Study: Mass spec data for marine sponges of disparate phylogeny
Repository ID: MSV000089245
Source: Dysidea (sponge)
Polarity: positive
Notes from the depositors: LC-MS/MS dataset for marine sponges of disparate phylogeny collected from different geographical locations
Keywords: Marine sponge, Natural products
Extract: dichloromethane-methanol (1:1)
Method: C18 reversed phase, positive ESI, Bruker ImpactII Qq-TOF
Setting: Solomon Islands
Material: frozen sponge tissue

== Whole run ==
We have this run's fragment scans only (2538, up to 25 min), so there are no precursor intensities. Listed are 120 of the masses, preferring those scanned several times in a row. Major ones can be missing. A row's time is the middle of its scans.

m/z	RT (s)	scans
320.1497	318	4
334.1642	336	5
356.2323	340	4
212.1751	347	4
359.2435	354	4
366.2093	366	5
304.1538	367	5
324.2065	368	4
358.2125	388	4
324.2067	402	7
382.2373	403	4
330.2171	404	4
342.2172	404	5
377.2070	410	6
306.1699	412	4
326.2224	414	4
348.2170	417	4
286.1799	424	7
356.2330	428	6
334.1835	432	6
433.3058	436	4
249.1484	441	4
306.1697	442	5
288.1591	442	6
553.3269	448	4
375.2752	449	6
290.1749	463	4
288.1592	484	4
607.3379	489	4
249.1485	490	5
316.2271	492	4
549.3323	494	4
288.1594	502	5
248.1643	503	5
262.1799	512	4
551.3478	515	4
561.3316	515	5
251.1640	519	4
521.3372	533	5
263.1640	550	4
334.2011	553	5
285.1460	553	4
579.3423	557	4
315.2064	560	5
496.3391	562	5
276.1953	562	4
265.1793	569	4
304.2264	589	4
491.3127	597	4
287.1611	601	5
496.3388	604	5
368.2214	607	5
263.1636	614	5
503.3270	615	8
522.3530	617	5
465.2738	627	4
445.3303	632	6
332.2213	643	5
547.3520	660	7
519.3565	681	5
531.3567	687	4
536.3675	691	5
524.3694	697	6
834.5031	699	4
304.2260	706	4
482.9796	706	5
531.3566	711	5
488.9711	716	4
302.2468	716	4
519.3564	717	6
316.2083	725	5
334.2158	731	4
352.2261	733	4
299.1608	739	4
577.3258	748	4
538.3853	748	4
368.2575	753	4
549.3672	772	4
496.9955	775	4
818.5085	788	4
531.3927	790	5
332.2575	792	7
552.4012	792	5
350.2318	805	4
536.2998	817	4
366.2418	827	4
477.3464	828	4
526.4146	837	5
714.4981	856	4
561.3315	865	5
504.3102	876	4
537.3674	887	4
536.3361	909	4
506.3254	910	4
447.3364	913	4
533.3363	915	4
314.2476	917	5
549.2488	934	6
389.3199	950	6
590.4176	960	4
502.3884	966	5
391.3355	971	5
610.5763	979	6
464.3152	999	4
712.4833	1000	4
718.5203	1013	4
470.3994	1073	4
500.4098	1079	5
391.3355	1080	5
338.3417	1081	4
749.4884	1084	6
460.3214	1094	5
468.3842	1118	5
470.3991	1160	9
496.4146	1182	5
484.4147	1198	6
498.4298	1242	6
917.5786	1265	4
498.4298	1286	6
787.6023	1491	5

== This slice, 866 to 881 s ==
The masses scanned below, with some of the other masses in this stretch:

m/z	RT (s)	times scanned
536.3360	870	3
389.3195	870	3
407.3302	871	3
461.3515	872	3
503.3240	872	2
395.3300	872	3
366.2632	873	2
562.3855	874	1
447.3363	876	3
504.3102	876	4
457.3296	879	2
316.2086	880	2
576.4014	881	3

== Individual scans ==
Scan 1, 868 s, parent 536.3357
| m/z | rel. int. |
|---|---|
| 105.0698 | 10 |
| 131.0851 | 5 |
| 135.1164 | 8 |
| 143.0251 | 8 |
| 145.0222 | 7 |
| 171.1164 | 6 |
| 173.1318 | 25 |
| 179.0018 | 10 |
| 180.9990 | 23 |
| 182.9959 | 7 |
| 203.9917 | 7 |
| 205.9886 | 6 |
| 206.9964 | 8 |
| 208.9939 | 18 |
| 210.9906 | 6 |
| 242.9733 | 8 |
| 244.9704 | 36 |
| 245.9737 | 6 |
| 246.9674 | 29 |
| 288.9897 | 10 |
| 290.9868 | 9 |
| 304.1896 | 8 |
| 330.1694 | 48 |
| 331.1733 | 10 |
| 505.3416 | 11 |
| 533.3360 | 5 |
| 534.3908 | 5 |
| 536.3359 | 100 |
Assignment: By mass alone: 173.1318 C13H17+, 171.1164 C13H15+, 131.0851 C10H11+, 105.0698 C8H9+.

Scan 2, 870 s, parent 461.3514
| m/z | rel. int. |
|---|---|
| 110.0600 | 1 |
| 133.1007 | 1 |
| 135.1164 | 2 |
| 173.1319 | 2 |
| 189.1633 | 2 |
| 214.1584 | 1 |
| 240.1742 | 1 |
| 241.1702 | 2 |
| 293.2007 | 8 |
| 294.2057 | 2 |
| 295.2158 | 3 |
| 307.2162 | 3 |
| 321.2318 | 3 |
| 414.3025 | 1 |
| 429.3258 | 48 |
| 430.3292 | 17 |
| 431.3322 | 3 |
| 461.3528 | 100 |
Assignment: Best ion formula, uncertain: C31H45N2O+.
Peak assignments: 461.3528: C31H45N2O+ (precursor); 429.3258: C30H41N2+ (CH4O lost); 321.2318: C22H29N2+; 307.2162: C21H27N2+; 295.2158: C20H27N2+; 293.2007: C20H25N2+; 173.1319: C13H17+

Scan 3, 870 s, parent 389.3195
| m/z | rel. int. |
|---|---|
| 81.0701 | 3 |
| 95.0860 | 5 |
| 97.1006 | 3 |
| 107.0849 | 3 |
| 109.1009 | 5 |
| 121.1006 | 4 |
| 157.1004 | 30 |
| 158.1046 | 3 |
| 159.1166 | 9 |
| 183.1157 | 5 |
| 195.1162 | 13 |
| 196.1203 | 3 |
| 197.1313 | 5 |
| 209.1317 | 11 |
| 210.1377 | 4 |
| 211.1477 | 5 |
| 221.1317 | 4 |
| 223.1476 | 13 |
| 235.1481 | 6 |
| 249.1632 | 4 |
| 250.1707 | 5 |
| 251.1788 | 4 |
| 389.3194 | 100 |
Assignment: Best ion formula, uncertain: C29H41+. This scan alone may not settle the call.
Peak assignments: 389.3194: C29H41+ (precursor); 251.1788: C19H23+; 250.1707: C19H22+•; 249.1632: C19H21+; 235.1481: C18H19+; 223.1476: C17H19+; 221.1317: C17H17+; 211.1477: C16H19+; 209.1317: C16H17+; 197.1313: C15H17+; 195.1162: C15H15+; 183.1157: C14H15+; 159.1166: C12H15+; 157.1004: C12H13+; 109.1009: C8H13+; 107.0849: C8H11+; 97.1006: C7H13+; 95.0860: C7H11+; 81.0701: C6H9+

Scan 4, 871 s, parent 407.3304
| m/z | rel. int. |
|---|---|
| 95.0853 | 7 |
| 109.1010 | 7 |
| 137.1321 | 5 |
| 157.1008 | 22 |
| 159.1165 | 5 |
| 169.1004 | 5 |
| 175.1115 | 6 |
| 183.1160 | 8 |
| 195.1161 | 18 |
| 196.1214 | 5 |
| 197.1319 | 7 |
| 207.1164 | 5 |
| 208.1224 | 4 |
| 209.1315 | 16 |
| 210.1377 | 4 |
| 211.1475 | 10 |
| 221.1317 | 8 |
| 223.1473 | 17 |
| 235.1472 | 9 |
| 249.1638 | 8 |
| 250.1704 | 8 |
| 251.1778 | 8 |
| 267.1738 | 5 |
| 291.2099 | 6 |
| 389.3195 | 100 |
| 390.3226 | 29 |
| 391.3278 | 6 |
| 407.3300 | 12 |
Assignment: Best ion formula, uncertain: C29H43O+. Class: Steroids and steroid derivatives.
Peak assignments: 407.3300: C29H43O+ (precursor); 389.3195: C29H41+ (H2O lost); 291.2099: C22H27+; 267.1738: C19H23O+; 251.1778: C19H23+; 249.1638: C19H21+; 235.1472: C18H19+; 223.1473: C17H19+; 221.1317: C17H17+; 211.1475: C16H19+; 209.1315: C16H17+; 207.1164: C16H15+; 197.1319: C15H17+; 195.1161: C15H15+; 183.1160: C14H15+; 175.1115: C12H15O+; 169.1004: C13H13+; 159.1165: C12H15+; 157.1008: C12H13+; 137.1321: C10H17+; 109.1010: C8H13+; 95.0853: C7H11+

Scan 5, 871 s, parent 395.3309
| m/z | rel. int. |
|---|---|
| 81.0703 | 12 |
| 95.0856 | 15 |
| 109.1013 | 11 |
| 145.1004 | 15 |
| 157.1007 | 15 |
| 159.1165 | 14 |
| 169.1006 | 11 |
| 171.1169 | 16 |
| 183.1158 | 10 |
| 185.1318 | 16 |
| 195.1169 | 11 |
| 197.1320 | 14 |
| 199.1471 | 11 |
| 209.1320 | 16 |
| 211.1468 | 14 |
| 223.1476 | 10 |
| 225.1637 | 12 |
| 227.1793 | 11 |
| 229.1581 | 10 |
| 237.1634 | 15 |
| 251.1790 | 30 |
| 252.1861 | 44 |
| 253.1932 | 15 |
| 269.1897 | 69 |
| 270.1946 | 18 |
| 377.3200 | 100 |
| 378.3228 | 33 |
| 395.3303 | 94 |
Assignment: Ion formula C28H43O+; adduct and structure open. Class: Steroids and steroid derivatives.
Peak assignments: 395.3303: C28H43O+ (precursor); 377.3200: C28H41+ (H2O lost); 269.1897: C19H25O+; 252.1861: C19H24+•; 251.1790: C19H23+; 237.1634: C18H21+; 229.1581: C16H21O+; 227.1793: C17H23+; 225.1637: C17H21+; 223.1476: C17H19+; 211.1468: C16H19+; 209.1320: C16H17+; 199.1471: C15H19+; 197.1320: C15H17+; 195.1169: C15H15+; 185.1318: C14H17+; 183.1158: C14H15+; 171.1169: C13H15+; 169.1006: C13H13+; 159.1165: C12H15+; 157.1007: C12H13+; 145.1004: C11H13+; 109.1013: C8H13+; 95.0856: C7H11+; 81.0703: C6H9+

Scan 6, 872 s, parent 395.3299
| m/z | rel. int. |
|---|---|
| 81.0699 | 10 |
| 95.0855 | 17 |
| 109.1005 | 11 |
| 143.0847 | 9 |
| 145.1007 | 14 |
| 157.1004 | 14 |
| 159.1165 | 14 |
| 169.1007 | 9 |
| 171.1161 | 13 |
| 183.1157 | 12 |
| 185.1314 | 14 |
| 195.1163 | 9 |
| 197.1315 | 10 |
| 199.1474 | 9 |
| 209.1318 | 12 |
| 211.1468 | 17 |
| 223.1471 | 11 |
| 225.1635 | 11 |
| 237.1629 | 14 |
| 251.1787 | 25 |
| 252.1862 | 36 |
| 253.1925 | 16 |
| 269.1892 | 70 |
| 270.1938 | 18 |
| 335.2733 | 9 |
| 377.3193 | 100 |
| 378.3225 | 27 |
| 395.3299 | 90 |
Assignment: Ion formula C28H43O+; adduct and structure open. Class: Steroids and steroid derivatives.
Peak assignments: 395.3299: C28H43O+ (precursor); 377.3193: C28H41+ (H2O lost); 335.2733: C25H35+ (C3H8O lost); 269.1892: C19H25O+; 252.1862: C19H24+•; 251.1787: C19H23+; 237.1629: C18H21+; 225.1635: C17H21+; 223.1471: C17H19+; 211.1468: C16H19+; 209.1318: C16H17+; 199.1474: C15H19+; 197.1315: C15H17+; 195.1163: C15H15+; 185.1314: C14H17+; 183.1157: C14H15+; 171.1161: C13H15+; 169.1007: C13H13+; 159.1165: C12H15+; 157.1004: C12H13+; 145.1007: C11H13+; 143.0847: C11H11+; 109.1005: C8H13+; 95.0855: C7H11+; 81.0699: C6H9+

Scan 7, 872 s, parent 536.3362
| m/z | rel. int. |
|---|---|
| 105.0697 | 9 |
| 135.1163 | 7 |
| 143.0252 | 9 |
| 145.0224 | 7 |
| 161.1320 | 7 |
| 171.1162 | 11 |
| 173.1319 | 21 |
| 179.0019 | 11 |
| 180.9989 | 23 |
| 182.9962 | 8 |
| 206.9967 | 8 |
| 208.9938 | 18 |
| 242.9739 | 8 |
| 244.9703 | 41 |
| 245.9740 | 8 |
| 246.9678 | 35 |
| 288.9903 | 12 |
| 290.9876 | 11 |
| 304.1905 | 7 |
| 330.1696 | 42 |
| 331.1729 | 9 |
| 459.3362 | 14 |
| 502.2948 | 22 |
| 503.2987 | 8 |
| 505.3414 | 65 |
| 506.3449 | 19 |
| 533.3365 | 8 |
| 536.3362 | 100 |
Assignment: By mass alone: 173.1319 C13H17+, 171.1162 C13H15+, 161.1320 C12H17+, 105.0697 C8H9+.

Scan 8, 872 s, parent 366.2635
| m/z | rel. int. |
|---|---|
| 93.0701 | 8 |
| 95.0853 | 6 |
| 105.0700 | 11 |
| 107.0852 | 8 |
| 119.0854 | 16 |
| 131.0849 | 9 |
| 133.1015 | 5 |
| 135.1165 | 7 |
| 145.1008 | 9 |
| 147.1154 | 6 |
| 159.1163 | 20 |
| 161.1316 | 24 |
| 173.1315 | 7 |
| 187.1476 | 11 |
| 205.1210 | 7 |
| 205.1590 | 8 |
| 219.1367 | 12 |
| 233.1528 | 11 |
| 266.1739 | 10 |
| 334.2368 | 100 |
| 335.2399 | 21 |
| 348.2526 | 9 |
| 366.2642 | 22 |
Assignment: C21H36NO4+; most likely C21H35NO4 as [M+H]+. No structure assigned.
Peak assignments: 366.2642: C21H36NO4+ (precursor); 348.2526: C21H34NO3+ (H2O lost); 334.2368: C20H32NO3+ (CH4O lost); 266.1739: C15H24NO3+; 233.1528: C15H21O2+; 219.1367: C14H19O2+; 205.1590: C14H21O+; 205.1210: C13H17O2+; 187.1476: C14H19+; 173.1315: C13H17+; 161.1316: C12H17+; 159.1163: C12H15+; 145.1008: C11H13+; 133.1015: C10H13+; 131.0849: C10H11+; 119.0854: C9H11+; 107.0852: C8H11+; 105.0700: C8H9+; 95.0853: C7H11+; 93.0701: C7H9+

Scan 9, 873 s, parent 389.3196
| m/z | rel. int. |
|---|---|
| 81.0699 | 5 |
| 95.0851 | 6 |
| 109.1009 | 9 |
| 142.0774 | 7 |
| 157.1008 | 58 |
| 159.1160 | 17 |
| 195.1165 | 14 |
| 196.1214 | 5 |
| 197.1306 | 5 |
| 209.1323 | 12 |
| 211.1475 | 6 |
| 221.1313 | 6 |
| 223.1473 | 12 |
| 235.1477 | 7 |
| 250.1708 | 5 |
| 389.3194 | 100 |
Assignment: Best ion formula, uncertain: C29H41+.
Peak assignments: 389.3194: C29H41+ (precursor); 235.1477: C18H19+; 223.1473: C17H19+; 221.1313: C17H17+; 211.1475: C16H19+; 209.1323: C16H17+; 195.1165: C15H15+; 159.1160: C12H15+; 157.1008: C12H13+; 142.0774: C11H10+•; 109.1009: C8H13+; 95.0851: C7H11+; 81.0699: C6H9+

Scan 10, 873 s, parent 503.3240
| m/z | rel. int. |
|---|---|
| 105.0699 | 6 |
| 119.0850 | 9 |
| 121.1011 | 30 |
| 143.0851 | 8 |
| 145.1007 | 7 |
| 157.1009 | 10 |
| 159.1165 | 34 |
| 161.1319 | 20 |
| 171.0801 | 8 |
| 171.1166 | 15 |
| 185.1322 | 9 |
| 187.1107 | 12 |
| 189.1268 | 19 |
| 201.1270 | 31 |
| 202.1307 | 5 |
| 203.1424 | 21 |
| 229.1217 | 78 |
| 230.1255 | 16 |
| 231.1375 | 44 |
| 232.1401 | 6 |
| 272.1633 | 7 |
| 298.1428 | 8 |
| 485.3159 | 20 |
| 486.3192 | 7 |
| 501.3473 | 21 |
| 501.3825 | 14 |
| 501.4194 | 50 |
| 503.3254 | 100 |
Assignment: By mass alone: 171.1166 C13H15+, 161.1319 C12H17+, 159.1165 C12H15+, 157.1009 C12H13+, 145.1007 C11H13+, 143.0851 C11H11+, 119.0850 C9H11+, 105.0699 C8H9+.

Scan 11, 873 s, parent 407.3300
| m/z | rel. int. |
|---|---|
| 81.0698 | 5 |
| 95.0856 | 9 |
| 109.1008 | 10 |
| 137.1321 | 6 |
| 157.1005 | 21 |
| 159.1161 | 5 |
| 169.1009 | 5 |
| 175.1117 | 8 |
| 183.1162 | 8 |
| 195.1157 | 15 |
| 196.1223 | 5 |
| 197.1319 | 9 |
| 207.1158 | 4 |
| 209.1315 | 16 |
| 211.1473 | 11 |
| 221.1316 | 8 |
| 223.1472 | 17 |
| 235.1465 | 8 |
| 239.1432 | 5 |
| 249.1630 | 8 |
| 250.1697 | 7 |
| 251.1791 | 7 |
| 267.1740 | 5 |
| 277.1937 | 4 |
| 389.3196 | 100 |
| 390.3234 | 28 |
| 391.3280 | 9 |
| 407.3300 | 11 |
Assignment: Best ion formula, uncertain: C29H43O+. Class: Steroids and steroid derivatives.
Peak assignments: 407.3300: C29H43O+ (precursor); 389.3196: C29H41+ (H2O lost); 277.1937: C21H25+; 267.1740: C19H23O+; 251.1791: C19H23+; 249.1630: C19H21+; 239.1432: C17H19O+; 235.1465: C18H19+; 223.1472: C17H19+; 221.1316: C17H17+; 211.1473: C16H19+; 209.1315: C16H17+; 207.1158: C16H15+; 197.1319: C15H17+; 195.1157: C15H15+; 183.1162: C14H15+; 175.1117: C12H15O+; 169.1009: C13H13+; 159.1161: C12H15+; 157.1005: C12H13+; 137.1321: C10H17+; 109.1008: C8H13+; 95.0856: C7H11+; 81.0698: C6H9+

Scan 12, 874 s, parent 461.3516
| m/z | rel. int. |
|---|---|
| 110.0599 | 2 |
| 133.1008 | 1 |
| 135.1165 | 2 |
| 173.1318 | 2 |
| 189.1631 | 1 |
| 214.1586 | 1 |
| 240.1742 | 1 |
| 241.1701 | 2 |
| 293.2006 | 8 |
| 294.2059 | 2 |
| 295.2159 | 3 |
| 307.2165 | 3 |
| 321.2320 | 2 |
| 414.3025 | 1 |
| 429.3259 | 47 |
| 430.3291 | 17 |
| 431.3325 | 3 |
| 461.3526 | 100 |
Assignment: Best ion formula, uncertain: C31H45N2O+.
Peak assignments: 461.3526: C31H45N2O+ (precursor); 429.3259: C30H41N2+ (CH4O lost); 321.2320: C22H29N2+; 307.2165: C21H27N2+; 295.2159: C20H27N2+; 293.2006: C20H25N2+; 173.1318: C13H17+

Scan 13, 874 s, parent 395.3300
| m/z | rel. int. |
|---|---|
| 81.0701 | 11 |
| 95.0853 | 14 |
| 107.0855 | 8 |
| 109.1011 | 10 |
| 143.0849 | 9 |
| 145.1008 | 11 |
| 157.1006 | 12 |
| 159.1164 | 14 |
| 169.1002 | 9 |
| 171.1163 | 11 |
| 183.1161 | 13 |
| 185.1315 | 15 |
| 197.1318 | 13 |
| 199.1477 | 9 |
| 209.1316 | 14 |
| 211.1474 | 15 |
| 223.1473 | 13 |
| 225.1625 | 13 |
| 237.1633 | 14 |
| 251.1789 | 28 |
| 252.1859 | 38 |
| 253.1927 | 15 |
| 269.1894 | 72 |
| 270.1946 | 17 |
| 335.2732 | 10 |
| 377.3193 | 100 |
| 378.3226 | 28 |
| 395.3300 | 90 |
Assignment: Ion formula C28H43O+; adduct and structure open. Class: Steroids and steroid derivatives.
Peak assignments: 395.3300: C28H43O+ (precursor); 377.3193: C28H41+ (H2O lost); 335.2732: C25H35+ (C3H8O lost); 269.1894: C19H25O+; 252.1859: C19H24+•; 251.1789: C19H23+; 237.1633: C18H21+; 225.1625: C17H21+; 223.1473: C17H19+; 211.1474: C16H19+; 209.1316: C16H17+; 199.1477: C15H19+; 197.1318: C15H17+; 185.1315: C14H17+; 183.1161: C14H15+; 171.1163: C13H15+; 169.1002: C13H13+; 159.1164: C12H15+; 157.1006: C12H13+; 145.1008: C11H13+; 143.0849: C11H11+; 109.1011: C8H13+; 107.0855: C8H11+; 95.0853: C7H11+; 81.0701: C6H9+

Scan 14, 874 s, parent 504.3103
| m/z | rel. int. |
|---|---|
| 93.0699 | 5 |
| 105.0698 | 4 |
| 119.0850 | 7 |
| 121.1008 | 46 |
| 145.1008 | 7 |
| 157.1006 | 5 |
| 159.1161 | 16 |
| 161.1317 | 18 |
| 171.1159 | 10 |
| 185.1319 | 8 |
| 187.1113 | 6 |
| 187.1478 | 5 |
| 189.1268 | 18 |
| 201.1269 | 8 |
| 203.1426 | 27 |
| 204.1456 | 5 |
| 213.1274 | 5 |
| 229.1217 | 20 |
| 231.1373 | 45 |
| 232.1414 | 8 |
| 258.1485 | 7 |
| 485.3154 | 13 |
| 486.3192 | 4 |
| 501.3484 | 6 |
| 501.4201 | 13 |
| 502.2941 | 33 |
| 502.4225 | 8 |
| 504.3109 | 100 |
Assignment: Ranked ion formulas (unconfirmed): C32H42NO4+, score 0.59. If right, neutral C32H41NO4, [M+H]+. If C32H42NO4+: fragments: 258.1485 C16H20NO2+, 231.1373 C15H19O2+, 229.1217 C15H17O2+, 213.1274 C15H17O+, 203.1426 C14H19O+, 201.1269 C14H17O+, 189.1268 C13H17O+, 187.1478 C14H19+, 187.1113 C13H15O+, 185.1319 C14H17+, 171.1159 C13H15+, 161.1317 C12H17+, 159.1161 C12H15+, 157.1006 C12H13+, 145.1008 C11H13+, 119.0850 C9H11+, 105.0698 C8H9+, 93.0699 C7H9+.

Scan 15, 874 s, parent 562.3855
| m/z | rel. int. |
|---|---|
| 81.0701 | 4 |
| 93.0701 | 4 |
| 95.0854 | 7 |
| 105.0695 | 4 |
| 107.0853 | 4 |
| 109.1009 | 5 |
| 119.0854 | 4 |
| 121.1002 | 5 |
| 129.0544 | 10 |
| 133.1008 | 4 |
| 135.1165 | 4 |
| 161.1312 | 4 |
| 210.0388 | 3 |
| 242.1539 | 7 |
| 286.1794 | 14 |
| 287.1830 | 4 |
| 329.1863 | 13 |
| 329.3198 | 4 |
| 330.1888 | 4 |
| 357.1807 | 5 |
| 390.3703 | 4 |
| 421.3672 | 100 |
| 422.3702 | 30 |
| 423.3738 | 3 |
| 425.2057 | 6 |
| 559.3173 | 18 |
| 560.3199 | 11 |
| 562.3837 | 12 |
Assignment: Lipid: LPE 24:2 (C29H56NO7P, [M+H]+).
Peak assignments: 562.3837: C29H57NO7P+ (precursor); 421.3672: C27H49O3+; 329.1863: C17H30O4P+; 286.1794: C18H24NO2+; 242.1539: C16H20NO+; 133.1008: C10H13+; 129.0544: C6H9O3+; 109.1009: C8H13+; 105.0695: C8H9+; 95.0854: C7H11+; 93.0701: C7H9+

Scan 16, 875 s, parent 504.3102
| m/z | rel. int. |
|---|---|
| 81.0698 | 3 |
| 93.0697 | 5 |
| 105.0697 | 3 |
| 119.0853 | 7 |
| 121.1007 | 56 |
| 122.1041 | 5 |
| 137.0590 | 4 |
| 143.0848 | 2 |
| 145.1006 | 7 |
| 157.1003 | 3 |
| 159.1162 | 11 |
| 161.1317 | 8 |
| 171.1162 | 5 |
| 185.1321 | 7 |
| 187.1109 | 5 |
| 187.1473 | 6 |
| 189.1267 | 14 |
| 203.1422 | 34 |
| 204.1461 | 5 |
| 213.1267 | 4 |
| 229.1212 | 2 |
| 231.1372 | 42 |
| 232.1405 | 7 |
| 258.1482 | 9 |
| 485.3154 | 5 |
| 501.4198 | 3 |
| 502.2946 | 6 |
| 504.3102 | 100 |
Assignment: By mass alone: 171.1162 C13H15+, 161.1317 C12H17+, 159.1162 C12H15+, 157.1003 C12H13+, 145.1006 C11H13+, 119.0853 C9H11+, 105.0697 C8H9+, 93.0697 C7H9+.

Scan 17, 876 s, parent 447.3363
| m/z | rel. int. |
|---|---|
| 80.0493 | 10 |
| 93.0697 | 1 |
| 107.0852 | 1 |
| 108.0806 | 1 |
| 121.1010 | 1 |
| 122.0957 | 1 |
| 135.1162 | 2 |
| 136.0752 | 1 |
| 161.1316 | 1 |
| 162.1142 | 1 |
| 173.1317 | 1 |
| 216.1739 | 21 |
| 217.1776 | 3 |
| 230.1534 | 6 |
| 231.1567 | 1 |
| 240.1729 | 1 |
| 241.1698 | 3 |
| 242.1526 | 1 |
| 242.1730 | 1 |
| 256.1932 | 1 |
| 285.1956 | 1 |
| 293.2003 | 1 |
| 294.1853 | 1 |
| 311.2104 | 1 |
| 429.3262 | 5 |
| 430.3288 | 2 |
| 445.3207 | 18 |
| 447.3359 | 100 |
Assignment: C30H43N2O+; most likely C30H42N2O as [M+H]+. No structure assigned.
Peak assignments: 447.3359: C30H43N2O+ (precursor); 429.3262: C30H41N2+ (H2O lost); 293.2003: C20H25N2+; 241.1698: C16H21N2+; 230.1534: C15H20NO+; 216.1739: C15H22N+; 161.1316: C12H17+; 108.0806: C7H10N+; 107.0852: C8H11+; 93.0697: C7H9+; 80.0493: C5H6N+

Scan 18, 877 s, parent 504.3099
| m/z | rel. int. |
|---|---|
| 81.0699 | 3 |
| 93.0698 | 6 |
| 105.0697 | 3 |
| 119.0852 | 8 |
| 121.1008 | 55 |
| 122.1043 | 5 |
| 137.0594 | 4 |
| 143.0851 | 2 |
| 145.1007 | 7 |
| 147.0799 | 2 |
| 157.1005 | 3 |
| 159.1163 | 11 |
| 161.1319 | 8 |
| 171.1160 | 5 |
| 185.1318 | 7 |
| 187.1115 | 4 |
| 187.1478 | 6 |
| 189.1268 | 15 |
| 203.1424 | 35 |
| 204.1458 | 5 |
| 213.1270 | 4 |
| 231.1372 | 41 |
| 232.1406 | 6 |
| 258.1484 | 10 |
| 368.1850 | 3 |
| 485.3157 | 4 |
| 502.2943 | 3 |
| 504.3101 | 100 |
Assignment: Ranked ion formulas (unconfirmed): C32H42NO4+, score 0.64. If C32H42NO4+: assigned ions: 368.1850 C22H26NO4+, 258.1484 C16H20NO2+, 231.1372 C15H19O2+, 213.1270 C15H17O+, 203.1424 C14H19O+, 189.1268 C13H17O+, 187.1478 C14H19+, 187.1115 C13H15O+, 185.1318 C14H17+, 171.1160 C13H15+, 161.1319 C12H17+, 159.1163 C12H15+, 157.1005 C12H13+, 145.1007 C11H13+, 137.0594 C8H9O2+, 119.0852 C9H11+, 105.0697 C8H9+, 93.0698 C7H9+, 81.0699 C6H9+.

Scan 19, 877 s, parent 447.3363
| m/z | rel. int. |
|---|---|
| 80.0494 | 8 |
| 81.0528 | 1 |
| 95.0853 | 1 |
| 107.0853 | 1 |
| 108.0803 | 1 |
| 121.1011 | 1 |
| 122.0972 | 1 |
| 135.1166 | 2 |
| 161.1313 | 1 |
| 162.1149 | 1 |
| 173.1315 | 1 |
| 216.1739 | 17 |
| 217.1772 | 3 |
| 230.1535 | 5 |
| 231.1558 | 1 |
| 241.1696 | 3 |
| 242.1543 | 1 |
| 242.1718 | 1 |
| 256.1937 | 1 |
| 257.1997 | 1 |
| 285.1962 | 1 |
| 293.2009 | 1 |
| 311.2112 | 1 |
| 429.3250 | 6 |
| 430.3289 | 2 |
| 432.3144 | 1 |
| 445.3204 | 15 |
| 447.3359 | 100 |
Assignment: C30H43N2O+; most likely C30H42N2O as [M+H]+. No structure assigned.
Peak assignments: 447.3359: C30H43N2O+ (precursor); 429.3250: C30H41N2+ (H2O lost); 293.2009: C20H25N2+; 241.1696: C16H21N2+; 230.1535: C15H20NO+; 216.1739: C15H22N+; 173.1315: C13H17+; 161.1313: C12H17+; 107.0853: C8H11+; 95.0853: C7H11+; 80.0494: C5H6N+

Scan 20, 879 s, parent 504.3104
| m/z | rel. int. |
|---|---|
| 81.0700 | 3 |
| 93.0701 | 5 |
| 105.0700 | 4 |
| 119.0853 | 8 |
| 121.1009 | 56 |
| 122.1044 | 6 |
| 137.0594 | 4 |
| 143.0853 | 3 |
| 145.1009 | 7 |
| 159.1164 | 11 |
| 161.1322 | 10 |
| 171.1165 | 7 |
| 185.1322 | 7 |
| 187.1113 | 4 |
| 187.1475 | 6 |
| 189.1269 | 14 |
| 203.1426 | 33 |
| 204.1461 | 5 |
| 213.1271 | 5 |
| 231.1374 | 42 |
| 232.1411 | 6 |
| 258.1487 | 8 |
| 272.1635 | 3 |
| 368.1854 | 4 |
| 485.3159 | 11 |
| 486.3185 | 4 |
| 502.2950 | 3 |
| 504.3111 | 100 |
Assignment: Ranked ion formulas (unconfirmed): C32H42NO4+, score 0.64. If C32H42NO4+: assigned ions: 368.1854 C22H26NO4+, 272.1635 C17H22NO2+, 258.1487 C16H20NO2+, 231.1374 C15H19O2+, 213.1271 C15H17O+, 203.1426 C14H19O+, 189.1269 C13H17O+, 187.1475 C14H19+, 187.1113 C13H15O+, 185.1322 C14H17+, 171.1165 C13H15+, 161.1322 C12H17+, 159.1164 C12H15+, 145.1009 C11H13+, 143.0853 C11H11+, 137.0594 C8H9O2+, 119.0853 C9H11+, 105.0700 C8H9+, 93.0701 C7H9+, 81.0700 C6H9+.

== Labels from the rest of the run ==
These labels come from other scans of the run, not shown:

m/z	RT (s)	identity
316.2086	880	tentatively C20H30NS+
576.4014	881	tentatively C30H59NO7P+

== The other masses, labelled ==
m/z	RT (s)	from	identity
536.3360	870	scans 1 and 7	unassigned
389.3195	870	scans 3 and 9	tentatively C29H41+
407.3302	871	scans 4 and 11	tentatively C29H43O+
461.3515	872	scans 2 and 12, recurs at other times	tentatively C31H45N2O+ (perhaps background, or a peak's tail)
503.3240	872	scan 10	unassigned
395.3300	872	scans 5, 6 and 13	C28H43O+
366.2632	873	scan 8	probably C21H35NO4 [M+H]+
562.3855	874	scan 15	LPE 24:2, C29H56NO7P [M+H]+
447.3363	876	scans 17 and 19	probably C30H42N2O [M+H]+
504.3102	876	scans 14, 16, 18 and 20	unassigned
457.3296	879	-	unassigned